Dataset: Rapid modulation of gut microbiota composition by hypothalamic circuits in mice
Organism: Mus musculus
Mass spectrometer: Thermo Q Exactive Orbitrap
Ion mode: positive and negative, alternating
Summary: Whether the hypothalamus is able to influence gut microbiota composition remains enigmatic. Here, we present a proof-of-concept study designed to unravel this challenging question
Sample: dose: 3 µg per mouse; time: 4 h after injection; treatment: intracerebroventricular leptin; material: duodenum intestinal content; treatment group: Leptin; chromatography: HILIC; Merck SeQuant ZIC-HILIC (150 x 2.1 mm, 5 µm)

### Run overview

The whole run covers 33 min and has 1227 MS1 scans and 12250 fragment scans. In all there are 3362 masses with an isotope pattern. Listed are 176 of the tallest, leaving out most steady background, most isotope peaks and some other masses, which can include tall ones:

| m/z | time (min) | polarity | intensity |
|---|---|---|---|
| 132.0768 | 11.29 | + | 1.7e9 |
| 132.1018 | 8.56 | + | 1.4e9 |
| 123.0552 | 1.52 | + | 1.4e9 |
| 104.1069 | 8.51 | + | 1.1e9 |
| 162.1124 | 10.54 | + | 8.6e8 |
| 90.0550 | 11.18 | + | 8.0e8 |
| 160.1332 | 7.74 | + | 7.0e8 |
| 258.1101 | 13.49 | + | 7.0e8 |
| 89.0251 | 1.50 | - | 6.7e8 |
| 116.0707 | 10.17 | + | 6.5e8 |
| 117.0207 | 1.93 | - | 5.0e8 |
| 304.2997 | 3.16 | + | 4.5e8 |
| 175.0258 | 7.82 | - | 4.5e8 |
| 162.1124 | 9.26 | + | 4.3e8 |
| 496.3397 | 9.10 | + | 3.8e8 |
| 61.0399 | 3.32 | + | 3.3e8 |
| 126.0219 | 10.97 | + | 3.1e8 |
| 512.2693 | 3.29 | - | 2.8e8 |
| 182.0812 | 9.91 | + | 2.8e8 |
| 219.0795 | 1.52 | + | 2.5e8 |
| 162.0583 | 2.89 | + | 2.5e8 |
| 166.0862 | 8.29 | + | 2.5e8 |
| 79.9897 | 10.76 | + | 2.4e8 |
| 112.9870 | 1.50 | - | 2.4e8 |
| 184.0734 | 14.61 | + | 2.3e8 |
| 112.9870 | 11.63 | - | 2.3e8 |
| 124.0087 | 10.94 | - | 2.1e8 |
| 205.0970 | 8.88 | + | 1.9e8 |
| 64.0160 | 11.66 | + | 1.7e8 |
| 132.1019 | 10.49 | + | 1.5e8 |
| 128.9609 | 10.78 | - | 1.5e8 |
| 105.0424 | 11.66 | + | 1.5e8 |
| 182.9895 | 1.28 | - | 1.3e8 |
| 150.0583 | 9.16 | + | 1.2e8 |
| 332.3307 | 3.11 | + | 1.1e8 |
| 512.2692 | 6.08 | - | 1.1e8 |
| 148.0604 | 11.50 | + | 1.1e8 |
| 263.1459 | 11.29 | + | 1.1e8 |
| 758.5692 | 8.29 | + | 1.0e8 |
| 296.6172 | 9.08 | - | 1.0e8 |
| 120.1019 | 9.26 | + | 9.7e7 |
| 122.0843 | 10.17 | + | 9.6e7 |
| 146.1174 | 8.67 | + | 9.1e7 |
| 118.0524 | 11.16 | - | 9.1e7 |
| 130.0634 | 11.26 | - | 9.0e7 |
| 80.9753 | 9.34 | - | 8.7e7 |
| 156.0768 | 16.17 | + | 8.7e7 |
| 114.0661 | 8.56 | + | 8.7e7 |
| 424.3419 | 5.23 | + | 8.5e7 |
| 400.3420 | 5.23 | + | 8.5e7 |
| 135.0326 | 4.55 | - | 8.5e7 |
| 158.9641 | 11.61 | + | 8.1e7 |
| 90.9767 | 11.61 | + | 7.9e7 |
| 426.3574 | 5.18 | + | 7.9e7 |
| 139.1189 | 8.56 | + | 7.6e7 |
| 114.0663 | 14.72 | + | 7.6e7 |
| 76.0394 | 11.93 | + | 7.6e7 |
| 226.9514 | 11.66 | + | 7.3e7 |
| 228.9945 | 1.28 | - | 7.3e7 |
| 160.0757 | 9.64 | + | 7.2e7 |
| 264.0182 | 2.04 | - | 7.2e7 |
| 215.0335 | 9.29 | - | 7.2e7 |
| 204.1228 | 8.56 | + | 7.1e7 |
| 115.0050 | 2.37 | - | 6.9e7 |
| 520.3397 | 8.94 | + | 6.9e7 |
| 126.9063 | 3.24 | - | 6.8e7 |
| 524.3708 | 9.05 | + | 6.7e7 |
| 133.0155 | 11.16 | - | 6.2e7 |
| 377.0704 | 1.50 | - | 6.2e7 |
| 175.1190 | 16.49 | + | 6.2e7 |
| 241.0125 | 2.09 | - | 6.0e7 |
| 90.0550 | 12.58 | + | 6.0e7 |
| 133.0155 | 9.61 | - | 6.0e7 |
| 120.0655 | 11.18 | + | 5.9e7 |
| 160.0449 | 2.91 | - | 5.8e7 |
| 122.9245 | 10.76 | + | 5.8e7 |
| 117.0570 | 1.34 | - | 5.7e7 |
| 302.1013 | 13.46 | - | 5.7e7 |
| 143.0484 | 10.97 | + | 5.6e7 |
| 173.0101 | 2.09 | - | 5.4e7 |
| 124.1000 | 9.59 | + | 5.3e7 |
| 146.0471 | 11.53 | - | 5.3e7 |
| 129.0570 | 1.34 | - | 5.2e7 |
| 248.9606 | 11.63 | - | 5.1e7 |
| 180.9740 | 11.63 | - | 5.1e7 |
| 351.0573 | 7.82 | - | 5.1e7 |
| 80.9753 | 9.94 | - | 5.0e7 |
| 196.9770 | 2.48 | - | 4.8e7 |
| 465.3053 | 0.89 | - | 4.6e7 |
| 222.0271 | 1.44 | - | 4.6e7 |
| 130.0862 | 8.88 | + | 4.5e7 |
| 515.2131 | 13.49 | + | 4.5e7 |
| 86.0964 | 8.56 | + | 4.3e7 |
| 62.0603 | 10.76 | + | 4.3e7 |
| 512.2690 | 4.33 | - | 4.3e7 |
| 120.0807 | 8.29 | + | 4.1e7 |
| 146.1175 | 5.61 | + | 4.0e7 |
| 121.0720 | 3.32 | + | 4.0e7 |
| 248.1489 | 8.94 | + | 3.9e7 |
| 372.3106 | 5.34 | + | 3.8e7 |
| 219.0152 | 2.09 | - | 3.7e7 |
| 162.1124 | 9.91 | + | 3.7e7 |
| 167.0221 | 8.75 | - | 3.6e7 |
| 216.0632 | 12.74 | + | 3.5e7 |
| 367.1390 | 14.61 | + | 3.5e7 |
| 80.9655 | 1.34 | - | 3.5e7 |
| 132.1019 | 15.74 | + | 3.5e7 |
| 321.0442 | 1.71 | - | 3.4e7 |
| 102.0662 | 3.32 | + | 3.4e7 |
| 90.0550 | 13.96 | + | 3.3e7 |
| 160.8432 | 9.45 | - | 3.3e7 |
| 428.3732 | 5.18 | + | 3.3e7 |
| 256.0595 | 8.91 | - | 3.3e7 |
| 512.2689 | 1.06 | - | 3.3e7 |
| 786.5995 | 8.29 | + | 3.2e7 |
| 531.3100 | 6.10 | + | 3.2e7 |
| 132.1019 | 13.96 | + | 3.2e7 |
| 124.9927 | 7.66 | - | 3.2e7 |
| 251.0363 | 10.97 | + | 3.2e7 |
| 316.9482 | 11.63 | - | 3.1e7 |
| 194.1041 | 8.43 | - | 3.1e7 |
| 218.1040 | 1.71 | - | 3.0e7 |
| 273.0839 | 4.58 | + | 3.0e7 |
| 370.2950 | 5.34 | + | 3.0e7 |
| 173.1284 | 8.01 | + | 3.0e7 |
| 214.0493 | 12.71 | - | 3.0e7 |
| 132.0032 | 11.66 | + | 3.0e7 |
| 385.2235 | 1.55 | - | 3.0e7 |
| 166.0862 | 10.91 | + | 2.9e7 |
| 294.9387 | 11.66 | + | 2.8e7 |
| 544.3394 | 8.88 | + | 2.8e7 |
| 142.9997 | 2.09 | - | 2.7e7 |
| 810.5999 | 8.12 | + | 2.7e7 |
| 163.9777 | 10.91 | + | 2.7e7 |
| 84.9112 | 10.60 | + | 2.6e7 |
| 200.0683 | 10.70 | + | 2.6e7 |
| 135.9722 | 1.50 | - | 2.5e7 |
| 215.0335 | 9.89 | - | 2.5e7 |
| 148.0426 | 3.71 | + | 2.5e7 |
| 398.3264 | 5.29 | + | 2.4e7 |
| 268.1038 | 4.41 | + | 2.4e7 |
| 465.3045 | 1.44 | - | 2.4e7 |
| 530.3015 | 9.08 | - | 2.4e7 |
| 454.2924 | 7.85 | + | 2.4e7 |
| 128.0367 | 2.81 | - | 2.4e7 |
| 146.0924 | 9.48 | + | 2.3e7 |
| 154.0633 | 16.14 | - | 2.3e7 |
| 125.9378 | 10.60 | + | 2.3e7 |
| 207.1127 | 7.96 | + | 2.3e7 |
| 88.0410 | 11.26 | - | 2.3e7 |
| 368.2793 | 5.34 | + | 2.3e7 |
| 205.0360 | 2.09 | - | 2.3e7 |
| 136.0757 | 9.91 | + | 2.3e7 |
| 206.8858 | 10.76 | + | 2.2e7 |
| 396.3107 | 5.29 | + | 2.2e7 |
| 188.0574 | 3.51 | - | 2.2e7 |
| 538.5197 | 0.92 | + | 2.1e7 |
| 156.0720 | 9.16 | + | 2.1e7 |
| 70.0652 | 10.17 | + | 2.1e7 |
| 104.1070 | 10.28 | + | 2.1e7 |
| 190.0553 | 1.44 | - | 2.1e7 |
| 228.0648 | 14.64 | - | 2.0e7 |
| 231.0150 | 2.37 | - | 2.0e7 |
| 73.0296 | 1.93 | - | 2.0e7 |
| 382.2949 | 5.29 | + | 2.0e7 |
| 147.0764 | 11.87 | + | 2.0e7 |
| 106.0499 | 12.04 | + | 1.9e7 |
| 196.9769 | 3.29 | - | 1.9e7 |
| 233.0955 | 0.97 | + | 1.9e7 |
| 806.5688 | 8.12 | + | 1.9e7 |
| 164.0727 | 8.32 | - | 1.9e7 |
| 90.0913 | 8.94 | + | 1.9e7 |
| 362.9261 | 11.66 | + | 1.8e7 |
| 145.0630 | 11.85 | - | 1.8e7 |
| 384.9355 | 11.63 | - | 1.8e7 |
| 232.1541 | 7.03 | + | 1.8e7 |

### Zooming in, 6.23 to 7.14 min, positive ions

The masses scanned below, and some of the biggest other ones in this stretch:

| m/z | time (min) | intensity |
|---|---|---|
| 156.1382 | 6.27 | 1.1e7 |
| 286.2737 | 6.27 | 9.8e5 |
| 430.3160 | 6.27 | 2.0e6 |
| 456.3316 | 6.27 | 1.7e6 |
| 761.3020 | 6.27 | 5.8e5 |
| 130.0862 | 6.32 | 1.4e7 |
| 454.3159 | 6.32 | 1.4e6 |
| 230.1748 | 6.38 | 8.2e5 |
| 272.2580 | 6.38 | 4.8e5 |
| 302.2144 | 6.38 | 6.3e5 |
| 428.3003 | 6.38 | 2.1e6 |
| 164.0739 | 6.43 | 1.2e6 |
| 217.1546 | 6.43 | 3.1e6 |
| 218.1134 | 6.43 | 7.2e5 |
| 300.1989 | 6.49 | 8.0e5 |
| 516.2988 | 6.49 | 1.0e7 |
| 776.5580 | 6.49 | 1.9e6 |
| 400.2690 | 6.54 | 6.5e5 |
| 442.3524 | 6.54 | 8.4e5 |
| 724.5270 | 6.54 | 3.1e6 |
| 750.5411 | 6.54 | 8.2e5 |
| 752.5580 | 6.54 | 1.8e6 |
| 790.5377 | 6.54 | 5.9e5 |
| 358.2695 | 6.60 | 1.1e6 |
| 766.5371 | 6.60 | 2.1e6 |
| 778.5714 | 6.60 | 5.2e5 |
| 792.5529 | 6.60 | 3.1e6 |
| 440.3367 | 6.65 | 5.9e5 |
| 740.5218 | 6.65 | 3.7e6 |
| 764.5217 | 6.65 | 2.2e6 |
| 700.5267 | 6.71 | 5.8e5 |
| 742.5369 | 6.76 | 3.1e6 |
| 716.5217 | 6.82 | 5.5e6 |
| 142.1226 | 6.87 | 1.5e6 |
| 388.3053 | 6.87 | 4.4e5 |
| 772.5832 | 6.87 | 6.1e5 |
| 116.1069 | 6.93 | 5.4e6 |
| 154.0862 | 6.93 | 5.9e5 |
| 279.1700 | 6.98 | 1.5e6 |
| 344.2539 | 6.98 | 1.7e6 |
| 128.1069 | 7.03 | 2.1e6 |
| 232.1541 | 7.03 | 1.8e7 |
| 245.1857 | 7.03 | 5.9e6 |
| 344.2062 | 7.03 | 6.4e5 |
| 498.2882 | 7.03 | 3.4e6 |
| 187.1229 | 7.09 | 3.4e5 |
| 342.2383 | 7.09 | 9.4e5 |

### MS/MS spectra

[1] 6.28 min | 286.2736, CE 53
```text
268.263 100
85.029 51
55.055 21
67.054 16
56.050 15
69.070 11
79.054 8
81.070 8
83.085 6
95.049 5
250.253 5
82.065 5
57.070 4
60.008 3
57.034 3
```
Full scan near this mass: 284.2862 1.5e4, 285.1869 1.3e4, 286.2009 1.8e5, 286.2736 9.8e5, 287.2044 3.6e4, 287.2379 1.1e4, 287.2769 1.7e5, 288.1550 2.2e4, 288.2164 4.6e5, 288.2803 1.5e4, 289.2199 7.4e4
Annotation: C17H36NO2+; most likely C17H35NO2 as [M+H]+. No structure assigned.
Assigned peaks:
268.263 = C17H34NO+ loss of H2O
250.253 = C17H32N+ loss of 2 H2O
95.049 = C6H7O+
85.029 = C4H5O2+
83.085 = C6H11+
82.065 = C5H8N+
81.070 = C6H9+
79.054 = C6H7+
69.070 = C5H9+
67.054 = C5H7+
57.070 = C4H9+
56.050 = C3H6N+
55.055 = C4H7+
Candidates for C17H35NO2 [M+H]+, with the chance of each:
CCCCCCCCCCCC1CCC(O)C(CO)N1 (in silico) 0.10
not listed 0.90

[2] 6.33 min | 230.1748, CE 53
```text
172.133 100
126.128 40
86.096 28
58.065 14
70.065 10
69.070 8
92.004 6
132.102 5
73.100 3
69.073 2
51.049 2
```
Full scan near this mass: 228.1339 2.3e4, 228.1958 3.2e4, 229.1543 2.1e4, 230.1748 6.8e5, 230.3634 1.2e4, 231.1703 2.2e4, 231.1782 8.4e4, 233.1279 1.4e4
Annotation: C12H24NO3+; most likely C12H23NO3 as [M+H]+. No structure assigned. Class: Carboxylic acids and derivatives.
Assigned peaks:
172.133 = C9H18NO2+ loss of C3H6O
132.102 = C6H14NO2+ loss of C6H10O
126.128 = C8H16N+
86.096 = C5H12N+
70.065 = C4H8N+
69.070 = C5H9+
58.065 = C3H8N+
Candidates for C12H23NO3 [M+H]+, with the chance of each:
4-methyl-2-[(2-methyl-4-oxopentan-2-yl)amino]pentanoic acid, CC(=O)CC(C)(C)NC(CC(C)C)C(=O)O 0.08
CCC(C)C(NC(C)(C)CC(C)=O)C(=O)O (in silico) 0.05
not listed 0.87

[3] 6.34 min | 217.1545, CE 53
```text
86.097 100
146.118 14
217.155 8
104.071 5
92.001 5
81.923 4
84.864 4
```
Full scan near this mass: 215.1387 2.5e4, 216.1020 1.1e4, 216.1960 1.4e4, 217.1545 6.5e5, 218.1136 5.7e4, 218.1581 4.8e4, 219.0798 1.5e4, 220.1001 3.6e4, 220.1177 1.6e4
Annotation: C10H21N2O3+; most likely C10H20N2O3 as [M+H]+. No structure assigned.
Assigned peaks:
217.155 = C10H21N2O3+ precursor
146.118 = C7H16NO2+ loss of C3H5NO
104.071 = C4H10NO2+
86.097 = C5H12N+

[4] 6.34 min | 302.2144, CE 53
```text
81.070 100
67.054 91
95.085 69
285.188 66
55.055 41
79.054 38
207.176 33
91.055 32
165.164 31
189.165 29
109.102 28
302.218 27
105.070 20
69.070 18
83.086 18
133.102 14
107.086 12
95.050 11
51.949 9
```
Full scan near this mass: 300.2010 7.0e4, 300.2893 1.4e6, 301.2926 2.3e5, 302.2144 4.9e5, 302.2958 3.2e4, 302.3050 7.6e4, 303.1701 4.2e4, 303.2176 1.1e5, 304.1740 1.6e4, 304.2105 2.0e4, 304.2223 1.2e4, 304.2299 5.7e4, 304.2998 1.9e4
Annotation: Tentative composition C16H32NO2S+.
Assigned peaks:
302.218 = C16H32NO2S+ precursor
285.188 = C16H29O2S+ loss of NH3
207.176 = C14H23O+
189.165 = C14H21+
165.164 = C12H21+
133.102 = C10H13+
109.102 = C8H13+
107.086 = C8H11+
105.070 = C8H9+
95.085 = C7H11+
95.050 = C6H7O+
91.055 = C7H7+
83.086 = C6H11+
81.070 = C6H9+
79.054 = C6H7+
69.070 = C5H9+
67.054 = C5H7+
55.055 = C4H7+

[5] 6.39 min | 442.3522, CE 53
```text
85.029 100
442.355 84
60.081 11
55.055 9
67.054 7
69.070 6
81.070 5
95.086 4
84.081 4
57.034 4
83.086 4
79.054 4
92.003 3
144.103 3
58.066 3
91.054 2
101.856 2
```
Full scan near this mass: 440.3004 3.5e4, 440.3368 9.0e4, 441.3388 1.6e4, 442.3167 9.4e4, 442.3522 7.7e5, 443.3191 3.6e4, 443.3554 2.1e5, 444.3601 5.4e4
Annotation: acylcarnitine; CAR 18:1;O; C25H47NO5; [M+H]+. The places of the oxygens and of any double bond are not determined.
Assigned peaks:
442.355 = C25H48NO5+ precursor
95.086 = C7H11+
85.029 = C4H5O2+
84.081 = C5H10N+
83.086 = C6H11+
81.070 = C6H9+
69.070 = C5H9+
67.054 = C5H7+
60.081 = C3H10N+
57.034 = C3H5O+
55.055 = C4H7+

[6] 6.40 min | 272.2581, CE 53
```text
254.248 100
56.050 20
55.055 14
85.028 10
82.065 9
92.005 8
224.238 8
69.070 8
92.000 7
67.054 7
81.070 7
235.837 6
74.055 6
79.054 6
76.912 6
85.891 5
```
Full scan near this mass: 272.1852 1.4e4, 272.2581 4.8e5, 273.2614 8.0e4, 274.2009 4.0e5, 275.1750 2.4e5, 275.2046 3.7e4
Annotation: C16H34NO2+; most likely C16H33NO2 as [M+H]+. No structure assigned.
Assigned peaks:
254.248 = C16H32NO+ loss of H2O
224.238 = C15H30N+ loss of CH4O2
85.028 = C4H5O2+
82.065 = C5H8N+
81.070 = C6H9+
79.054 = C6H7+
69.070 = C5H9+
67.054 = C5H7+
56.050 = C3H6N+
55.055 = C4H7+

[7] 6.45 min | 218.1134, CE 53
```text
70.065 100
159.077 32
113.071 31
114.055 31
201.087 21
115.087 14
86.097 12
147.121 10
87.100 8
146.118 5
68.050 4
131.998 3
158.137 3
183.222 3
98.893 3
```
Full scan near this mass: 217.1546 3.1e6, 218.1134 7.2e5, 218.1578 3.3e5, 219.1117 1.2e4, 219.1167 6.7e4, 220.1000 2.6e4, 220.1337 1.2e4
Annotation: Tentative: Acetylcitrulline (C8H15N3O4, [M+H]+), CC(=O)NC(CCCNC(N)=O)C(=O)O, or a close isomer.
Assigned peaks:
201.087 = C8H13N2O4+ loss of NH3
159.077 = C6H11N2O3+ loss of C2H5NO
115.087 = C5H11N2O+
114.055 = C5H8NO2+
113.071 = C5H9N2O+
70.065 = C4H8N+

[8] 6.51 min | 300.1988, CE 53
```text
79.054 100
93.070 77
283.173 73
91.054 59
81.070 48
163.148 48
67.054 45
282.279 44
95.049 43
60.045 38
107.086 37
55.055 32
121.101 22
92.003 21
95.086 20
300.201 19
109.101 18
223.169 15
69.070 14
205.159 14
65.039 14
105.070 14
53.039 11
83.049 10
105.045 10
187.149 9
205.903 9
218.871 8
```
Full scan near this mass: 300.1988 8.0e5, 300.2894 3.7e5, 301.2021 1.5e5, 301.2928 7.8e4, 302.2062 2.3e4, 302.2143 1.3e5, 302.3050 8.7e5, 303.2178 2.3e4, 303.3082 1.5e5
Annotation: Composition C16H30NO2S+; not identified further.
Assigned peaks:
300.201 = C16H30NO2S+ precursor
283.173 = C16H27O2S+ loss of NH3
223.169 = C14H23O2+ loss of C2H7NS
205.159 = C14H21O+
187.149 = C14H19+
163.148 = C12H19+
121.101 = C9H13+
109.101 = C8H13+
107.086 = C8H11+
105.070 = C8H9+
95.086 = C7H11+
95.049 = C6H7O+
93.070 = C7H9+
91.054 = C7H7+
83.049 = C5H7O+
81.070 = C6H9+
79.054 = C6H7+
69.070 = C5H9+
67.054 = C5H7+
65.039 = C5H5+
60.045 = C2H6NO+
55.055 = C4H7+
53.039 = C4H5+

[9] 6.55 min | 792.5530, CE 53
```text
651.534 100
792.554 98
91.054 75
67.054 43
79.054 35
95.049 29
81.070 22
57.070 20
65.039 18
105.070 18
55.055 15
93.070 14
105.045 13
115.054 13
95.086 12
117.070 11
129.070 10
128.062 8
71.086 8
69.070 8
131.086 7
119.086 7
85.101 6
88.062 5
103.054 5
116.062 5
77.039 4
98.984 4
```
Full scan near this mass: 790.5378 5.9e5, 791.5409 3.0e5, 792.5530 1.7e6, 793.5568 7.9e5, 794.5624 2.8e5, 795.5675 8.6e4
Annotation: phosphatidylethanolamine; PE 40:6; C45H78NO8P; [M+H]+.
Assigned peaks:
792.554 = C45H79NO8P+ precursor
651.534 = C43H71O4+
131.086 = C10H11+
129.070 = C10H9+
119.086 = C9H11+
117.070 = C9H9+
115.054 = C9H7+
105.070 = C8H9+
103.054 = C8H7+
95.086 = C7H11+
95.049 = C6H7O+
93.070 = C7H9+
91.054 = C7H7+
85.101 = C6H13+
81.070 = C6H9+
79.054 = C6H7+
71.086 = C5H11+
69.070 = C5H9+
67.054 = C5H7+
65.039 = C5H5+
57.070 = C4H9+
55.055 = C4H7+

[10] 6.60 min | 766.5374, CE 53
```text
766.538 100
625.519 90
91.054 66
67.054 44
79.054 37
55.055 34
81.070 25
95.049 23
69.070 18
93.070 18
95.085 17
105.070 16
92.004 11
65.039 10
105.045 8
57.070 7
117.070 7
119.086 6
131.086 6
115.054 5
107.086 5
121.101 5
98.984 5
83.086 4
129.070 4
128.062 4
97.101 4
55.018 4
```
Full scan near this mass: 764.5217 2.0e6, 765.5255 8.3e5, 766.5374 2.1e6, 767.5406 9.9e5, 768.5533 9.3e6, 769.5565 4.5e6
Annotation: [M+H]+ of PE 38:5, C43H76NO8P (rule-based lipid annotation). Only the total of carbons and double bonds is known.
Assigned peaks:
766.538 = C43H77NO8P+ precursor
625.519 = C41H69O4+
131.086 = C10H11+
129.070 = C10H9+
121.101 = C9H13+
119.086 = C9H11+
117.070 = C9H9+
115.054 = C9H7+
107.086 = C8H11+
105.070 = C8H9+
98.984 = H4O4P+
97.101 = C7H13+
95.085 = C7H11+
95.049 = C6H7O+
93.070 = C7H9+
91.054 = C7H7+
83.086 = C6H11+
81.070 = C6H9+
79.054 = C6H7+
69.070 = C5H9+
67.054 = C5H7+
65.039 = C5H5+
57.070 = C4H9+
55.055 = C4H7+

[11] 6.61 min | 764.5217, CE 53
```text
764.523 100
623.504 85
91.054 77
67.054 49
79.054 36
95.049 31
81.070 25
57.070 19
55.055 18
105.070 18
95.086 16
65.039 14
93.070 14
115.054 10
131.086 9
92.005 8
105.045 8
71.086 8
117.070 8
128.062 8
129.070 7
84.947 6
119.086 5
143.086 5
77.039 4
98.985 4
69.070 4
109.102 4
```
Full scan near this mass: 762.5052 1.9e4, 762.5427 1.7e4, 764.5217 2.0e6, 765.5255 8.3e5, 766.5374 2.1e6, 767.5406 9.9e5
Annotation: Lipid: PE 38:6 (C43H74NO8P, [M+H]+). Sum composition; the individual chains are not resolved.
Assigned peaks:
764.523 = C43H75NO8P+ precursor
623.504 = C41H67O4+
143.086 = C11H11+
131.086 = C10H11+
129.070 = C10H9+
119.086 = C9H11+
117.070 = C9H9+
115.054 = C9H7+
109.102 = C8H13+
105.070 = C8H9+
98.985 = H4O4P+
95.086 = C7H11+
95.049 = C6H7O+
93.070 = C7H9+
91.054 = C7H7+
81.070 = C6H9+
79.054 = C6H7+
77.039 = C6H5+
71.086 = C5H11+
69.070 = C5H9+
67.054 = C5H7+
65.039 = C5H5+
57.070 = C4H9+
55.055 = C4H7+

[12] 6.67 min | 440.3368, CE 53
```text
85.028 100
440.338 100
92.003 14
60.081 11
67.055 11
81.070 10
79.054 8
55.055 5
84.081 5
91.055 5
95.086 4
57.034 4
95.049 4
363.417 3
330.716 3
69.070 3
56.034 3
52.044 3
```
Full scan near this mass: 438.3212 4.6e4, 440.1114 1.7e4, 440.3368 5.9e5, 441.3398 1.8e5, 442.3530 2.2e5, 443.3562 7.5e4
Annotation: [M+H]+ of CAR 18:2;O, C25H45NO5 (rule-based lipid annotation). Only the carbons, unsaturation and extra oxygens of the chain are known.
Assigned peaks:
440.338 = C25H46NO5+ precursor
91.055 = C7H7+
85.028 = C4H5O2+
84.081 = C5H10N+
81.070 = C6H9+
79.054 = C6H7+
67.055 = C5H7+
60.081 = C3H10N+
55.055 = C4H7+

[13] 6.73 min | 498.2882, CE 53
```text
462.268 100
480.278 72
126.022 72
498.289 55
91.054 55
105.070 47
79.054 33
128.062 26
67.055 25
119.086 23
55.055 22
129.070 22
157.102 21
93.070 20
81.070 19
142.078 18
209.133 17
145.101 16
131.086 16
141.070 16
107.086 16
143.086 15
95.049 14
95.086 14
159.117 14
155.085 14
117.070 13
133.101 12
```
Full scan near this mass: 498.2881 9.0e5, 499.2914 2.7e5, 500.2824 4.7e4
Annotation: Composition C26H44NO6S+; not identified further. Class: Steroids and steroid derivatives.
Assigned peaks:
498.289 = C26H44NO6S+ precursor
480.278 = C26H42NO5S+ loss of H2O
462.268 = C26H40NO4S+ loss of 2 H2O
209.133 = C16H17+
159.117 = C12H15+
157.102 = C12H13+
155.085 = C12H11+
145.101 = C11H13+
143.086 = C11H11+
142.078 = C11H10+•
141.070 = C11H9+
133.101 = C10H13+
131.086 = C10H11+
129.070 = C10H9+
128.062 = C10H8+•
126.022 = C2H8NO3S+
119.086 = C9H11+
117.070 = C9H9+
107.086 = C8H11+
105.070 = C8H9+
95.086 = C7H11+
95.049 = C6H7O+
93.070 = C7H9+
91.054 = C7H7+
81.070 = C6H9+
79.054 = C6H7+
67.055 = C5H7+
55.055 = C4H7+

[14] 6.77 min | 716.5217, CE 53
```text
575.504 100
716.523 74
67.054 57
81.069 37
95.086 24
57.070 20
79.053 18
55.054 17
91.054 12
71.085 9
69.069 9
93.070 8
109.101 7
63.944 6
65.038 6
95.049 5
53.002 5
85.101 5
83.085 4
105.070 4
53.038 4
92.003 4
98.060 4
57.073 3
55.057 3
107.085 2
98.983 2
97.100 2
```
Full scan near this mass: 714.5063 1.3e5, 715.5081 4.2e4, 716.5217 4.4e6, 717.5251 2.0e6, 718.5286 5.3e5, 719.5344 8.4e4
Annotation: phosphatidylethanolamine; PE 34:2; C39H74NO8P; [M+H]+. Only the total of carbons and double bonds is known.
Assigned peaks:
716.523 = C39H75NO8P+ precursor
575.504 = C37H67O4+
109.101 = C8H13+
105.070 = C8H9+
95.086 = C7H11+
95.049 = C6H7O+
93.070 = C7H9+
91.054 = C7H7+
85.101 = C6H13+
83.085 = C6H11+
81.069 = C6H9+
79.053 = C6H7+
71.085 = C5H11+
69.069 = C5H9+
67.054 = C5H7+
65.038 = C5H5+
57.070 = C4H9+
55.054 = C4H7+
53.002 = C3HO+

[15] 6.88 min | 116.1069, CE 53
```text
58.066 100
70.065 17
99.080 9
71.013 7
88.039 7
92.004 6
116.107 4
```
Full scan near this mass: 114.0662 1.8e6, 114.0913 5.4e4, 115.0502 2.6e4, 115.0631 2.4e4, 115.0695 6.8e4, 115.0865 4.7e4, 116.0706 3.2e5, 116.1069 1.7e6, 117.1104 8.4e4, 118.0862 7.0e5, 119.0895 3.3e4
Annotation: Composition C6H14NO+; not identified further.
Assigned peaks:
116.107 = C6H14NO+ precursor
99.080 = C6H11O+ loss of NH3
70.065 = C4H8N+ loss of C2H6O
58.066 = C3H8N+ loss of C3H6O

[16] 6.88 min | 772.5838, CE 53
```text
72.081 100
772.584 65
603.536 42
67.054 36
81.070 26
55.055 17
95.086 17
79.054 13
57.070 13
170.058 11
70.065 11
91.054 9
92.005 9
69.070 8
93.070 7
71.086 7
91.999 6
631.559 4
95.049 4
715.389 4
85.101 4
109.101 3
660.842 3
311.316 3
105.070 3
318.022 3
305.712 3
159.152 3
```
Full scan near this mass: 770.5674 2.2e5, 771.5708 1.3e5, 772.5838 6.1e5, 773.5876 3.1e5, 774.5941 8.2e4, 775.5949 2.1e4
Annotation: [M+H]+ of C43H82NO8P: CCCCCCCCC=CCCCCCCCC(=O)OCC(COP(=O)(O)OCCN(C)C)OC(=O)CCCCCCCC=CCCCCCCCC, or an isomer much like it.
Assigned peaks:
772.584 = C43H83NO8P+ precursor
603.536 = C39H71O4+
170.058 = C4H13NO4P+
95.086 = C7H11+
93.070 = C7H9+
91.054 = C7H7+
81.070 = C6H9+
79.054 = C6H7+
72.081 = C4H10N+
71.086 = C5H11+
70.065 = C4H8N+
69.070 = C5H9+
67.054 = C5H7+
57.070 = C4H9+
55.055 = C4H7+
Candidates for C43H82NO8P [M+H]+, with the chance of each:
CCCCCCCCC=CCCCCCCCC(=O)OCC(COP(=O)(O)OCCN(C)C)OC(=O)CCCCCCCC=CCCCCCCCC 0.20
PE-NMe2(22:2(13Z,16Z)/14:0), CCCCCC=CCC=CCCCCCCCCCCCC(=O)OCC(COP(=O)(O)OCCN(C)C)OC(=O)CCCCCCCCCCCCC 0.06
PE-NMe2(14:0/22:2(13Z,16Z)), CCCCCC=CCC=CCCCCCCCCCCCC(=O)OC(COC(=O)CCCCCCCCCCCCC)COP(=O)(O)OCCN(C)C 0.06
PE-NMe2(20:2(11Z,14Z)/16:0), CCCCCC=CCC=CCCCCCCCCCC(=O)OCC(COP(=O)(O)OCCN(C)C)OC(=O)CCCCCCCCCCCCCCC 0.04
PE-NMe2(16:0/20:2(11Z,14Z)), CCCCCC=CCC=CCCCCCCCCCC(=O)OC(COC(=O)CCCCCCCCCCCCCCC)COP(=O)(O)OCCN(C)C 0.04
not listed 0.60

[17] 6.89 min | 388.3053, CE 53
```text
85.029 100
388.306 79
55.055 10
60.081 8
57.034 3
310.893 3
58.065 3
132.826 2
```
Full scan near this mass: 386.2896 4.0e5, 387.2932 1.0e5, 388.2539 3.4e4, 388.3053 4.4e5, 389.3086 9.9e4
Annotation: acylcarnitine; CAR 14:0;O; C21H41NO5; [M+H]+.
Assigned peaks:
388.306 = C21H42NO5+ precursor
85.029 = C4H5O2+
60.081 = C3H10N+
55.055 = C4H7+

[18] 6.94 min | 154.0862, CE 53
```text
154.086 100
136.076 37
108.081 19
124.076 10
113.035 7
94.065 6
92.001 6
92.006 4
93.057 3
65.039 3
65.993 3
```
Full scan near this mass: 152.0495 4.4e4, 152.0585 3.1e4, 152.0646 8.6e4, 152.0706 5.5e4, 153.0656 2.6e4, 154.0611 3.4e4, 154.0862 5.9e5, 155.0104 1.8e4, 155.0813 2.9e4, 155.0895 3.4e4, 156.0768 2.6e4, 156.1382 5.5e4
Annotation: C8H12NO2+; most likely C8H11NO2 as [M+H]+. No structure assigned. Class: Pyridines and derivatives.
Assigned peaks:
154.086 = C8H12NO2+ precursor
136.076 = C8H10NO+ loss of H2O
124.076 = C7H10NO+ loss of CH2O
108.081 = C7H10N+ loss of CH2O2
94.065 = C6H8N+ loss of C2H4O2
65.039 = C5H5+ loss of C3H7NO2
Candidates for C8H11NO2 [M+H]+, with the chance of each:
4-Deoxypyridoxine, Cc1ncc(CO)c(C)c1O 0.36
5-(hydroxymethyl)-2,6-dimethylpyridin-3-ol, Cc1nc(C)c(CO)cc1O 0.04
4-(hydroxymethyl)-2,5-dimethylpyridin-3-ol, Cc1cnc(C)c(O)c1CO 0.03
not listed 0.57

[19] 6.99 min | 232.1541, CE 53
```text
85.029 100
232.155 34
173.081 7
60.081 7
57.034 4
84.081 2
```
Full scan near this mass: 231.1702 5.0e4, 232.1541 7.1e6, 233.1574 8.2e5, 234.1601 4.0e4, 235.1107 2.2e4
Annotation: [M]+ of CAR 4:0, C11H22NO4; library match, given at the level the spectrum supports.
Assigned peaks:
232.155 = C11H22NO4+ precursor
173.081 = C8H13O4+ loss of C3H9N
85.029 = C4H5O2+
84.081 = C5H10N+
60.081 = C3H10N+
57.034 = C3H5O+

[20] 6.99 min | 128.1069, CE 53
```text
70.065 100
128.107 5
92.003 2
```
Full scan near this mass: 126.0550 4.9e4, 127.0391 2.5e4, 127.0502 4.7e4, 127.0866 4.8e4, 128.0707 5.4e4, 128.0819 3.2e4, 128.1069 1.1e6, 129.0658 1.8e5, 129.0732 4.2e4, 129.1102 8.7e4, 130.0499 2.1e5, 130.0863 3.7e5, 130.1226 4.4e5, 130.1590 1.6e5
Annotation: Composition C7H14NO+; not identified further.
Assigned peaks:
128.107 = C7H14NO+ precursor
70.065 = C4H8N+ loss of C3H6O

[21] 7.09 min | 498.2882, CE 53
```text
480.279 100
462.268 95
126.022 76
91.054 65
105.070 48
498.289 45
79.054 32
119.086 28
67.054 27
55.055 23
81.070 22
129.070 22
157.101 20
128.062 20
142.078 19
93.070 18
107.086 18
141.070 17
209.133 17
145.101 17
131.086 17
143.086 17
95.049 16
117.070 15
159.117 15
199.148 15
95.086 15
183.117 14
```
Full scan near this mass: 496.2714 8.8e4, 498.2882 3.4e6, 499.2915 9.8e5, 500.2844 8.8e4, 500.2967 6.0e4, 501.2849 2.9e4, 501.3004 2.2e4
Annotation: Composition C26H44NO6S+; not identified further.
Assigned peaks:
498.289 = C26H44NO6S+ precursor
480.279 = C26H42NO5S+ loss of H2O
462.268 = C26H40NO4S+ loss of 2 H2O
209.133 = C16H17+
199.148 = C15H19+
183.117 = C14H15+
159.117 = C12H15+
157.101 = C12H13+
145.101 = C11H13+
143.086 = C11H11+
142.078 = C11H10+•
141.070 = C11H9+
131.086 = C10H11+
129.070 = C10H9+
128.062 = C10H8+•
126.022 = C2H8NO3S+
119.086 = C9H11+
117.070 = C9H9+
107.086 = C8H11+
105.070 = C8H9+
95.086 = C7H11+
95.049 = C6H7O+
93.070 = C7H9+
91.054 = C7H7+
81.070 = C6H9+
79.054 = C6H7+
67.054 = C5H7+
55.055 = C4H7+

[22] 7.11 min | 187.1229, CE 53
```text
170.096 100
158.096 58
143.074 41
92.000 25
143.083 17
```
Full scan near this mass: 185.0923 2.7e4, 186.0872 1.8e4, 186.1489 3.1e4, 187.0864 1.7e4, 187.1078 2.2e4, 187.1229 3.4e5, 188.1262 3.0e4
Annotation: C12H15N2+; most likely C12H14N2 as [M+H]+. No structure assigned.
Assigned peaks:
170.096 = C12H12N+ loss of NH3
158.096 = C11H12N+ loss of CH3N
143.074 = C10H9N+•
Candidates for C12H14N2 [M+H]+, with the chance of each:
Tetrahydroharman, CC1NCCc2c1[nH]c1ccccc21 0.25
not listed 0.75

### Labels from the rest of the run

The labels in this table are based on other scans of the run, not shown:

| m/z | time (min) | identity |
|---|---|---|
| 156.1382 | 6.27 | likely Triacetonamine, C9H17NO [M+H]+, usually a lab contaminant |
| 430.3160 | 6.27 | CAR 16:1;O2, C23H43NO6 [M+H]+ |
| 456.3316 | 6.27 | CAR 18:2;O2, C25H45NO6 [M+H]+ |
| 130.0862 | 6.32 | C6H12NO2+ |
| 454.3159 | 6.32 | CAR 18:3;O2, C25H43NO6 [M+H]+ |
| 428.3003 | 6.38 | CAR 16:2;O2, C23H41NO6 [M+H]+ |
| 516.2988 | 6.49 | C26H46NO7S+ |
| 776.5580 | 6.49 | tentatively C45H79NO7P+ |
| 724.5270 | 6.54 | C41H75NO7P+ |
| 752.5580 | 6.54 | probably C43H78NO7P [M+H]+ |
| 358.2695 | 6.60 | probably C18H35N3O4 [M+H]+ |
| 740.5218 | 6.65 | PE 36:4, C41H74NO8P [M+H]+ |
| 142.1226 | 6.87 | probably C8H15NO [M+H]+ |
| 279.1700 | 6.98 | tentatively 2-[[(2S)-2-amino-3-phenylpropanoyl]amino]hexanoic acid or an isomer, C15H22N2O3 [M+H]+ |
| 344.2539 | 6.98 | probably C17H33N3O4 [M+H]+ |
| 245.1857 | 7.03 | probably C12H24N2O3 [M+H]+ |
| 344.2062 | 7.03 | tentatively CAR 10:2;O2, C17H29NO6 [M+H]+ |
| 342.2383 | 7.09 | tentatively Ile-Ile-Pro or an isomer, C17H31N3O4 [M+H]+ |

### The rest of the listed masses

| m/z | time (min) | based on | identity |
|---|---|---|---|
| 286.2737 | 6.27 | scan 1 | probably C17H35NO2 [M+H]+ |
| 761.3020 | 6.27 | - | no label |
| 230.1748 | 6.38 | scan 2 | probably C12H23NO3 [M+H]+ |
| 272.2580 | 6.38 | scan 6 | probably C16H33NO2 [M+H]+ |
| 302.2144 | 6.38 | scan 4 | tentatively C16H32NO2S+ |
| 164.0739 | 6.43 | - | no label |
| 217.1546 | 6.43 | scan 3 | probably C10H20N2O3 [M+H]+ |
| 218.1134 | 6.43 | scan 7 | tentatively Acetylcitrulline or an isomer, C8H15N3O4 [M+H]+ |
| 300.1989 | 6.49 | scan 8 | C16H30NO2S+ |
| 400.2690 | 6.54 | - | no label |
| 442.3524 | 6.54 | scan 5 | CAR 18:1;O, C25H47NO5 [M+H]+ |
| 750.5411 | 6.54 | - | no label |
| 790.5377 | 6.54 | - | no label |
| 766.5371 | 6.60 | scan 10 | PE 38:5, C43H76NO8P [M+H]+ |
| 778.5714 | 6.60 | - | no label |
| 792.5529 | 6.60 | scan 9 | PE 40:6, C45H78NO8P [M+H]+ |
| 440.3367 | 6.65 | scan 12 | CAR 18:2;O, C25H45NO5 [M+H]+ |
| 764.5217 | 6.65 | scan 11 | PE 38:6, C43H74NO8P [M+H]+ |
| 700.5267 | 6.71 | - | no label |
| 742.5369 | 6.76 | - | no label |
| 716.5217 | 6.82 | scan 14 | PE 34:2, C39H74NO8P [M+H]+ |
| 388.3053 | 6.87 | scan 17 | CAR 14:0;O, C21H41NO5 [M+H]+ |
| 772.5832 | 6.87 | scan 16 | CCCCCCCCC=CCCCCCCCC(=O)OCC(COP(=O)(O)OCCN(C)C)OC(=O)CCCCCCCC=CCCCCCCCC or an isomer, C43H82NO8P [M+H]+ |
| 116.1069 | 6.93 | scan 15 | C6H14NO+ |
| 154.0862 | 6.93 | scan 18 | probably C8H11NO2 [M+H]+ |
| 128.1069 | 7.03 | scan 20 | C7H14NO+ |
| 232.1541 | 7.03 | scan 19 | putatively CAR 4:0, C11H22NO4 [M]+ |
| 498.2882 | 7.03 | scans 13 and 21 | C26H44NO6S+ |
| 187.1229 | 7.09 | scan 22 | probably C12H14N2 [M+H]+ |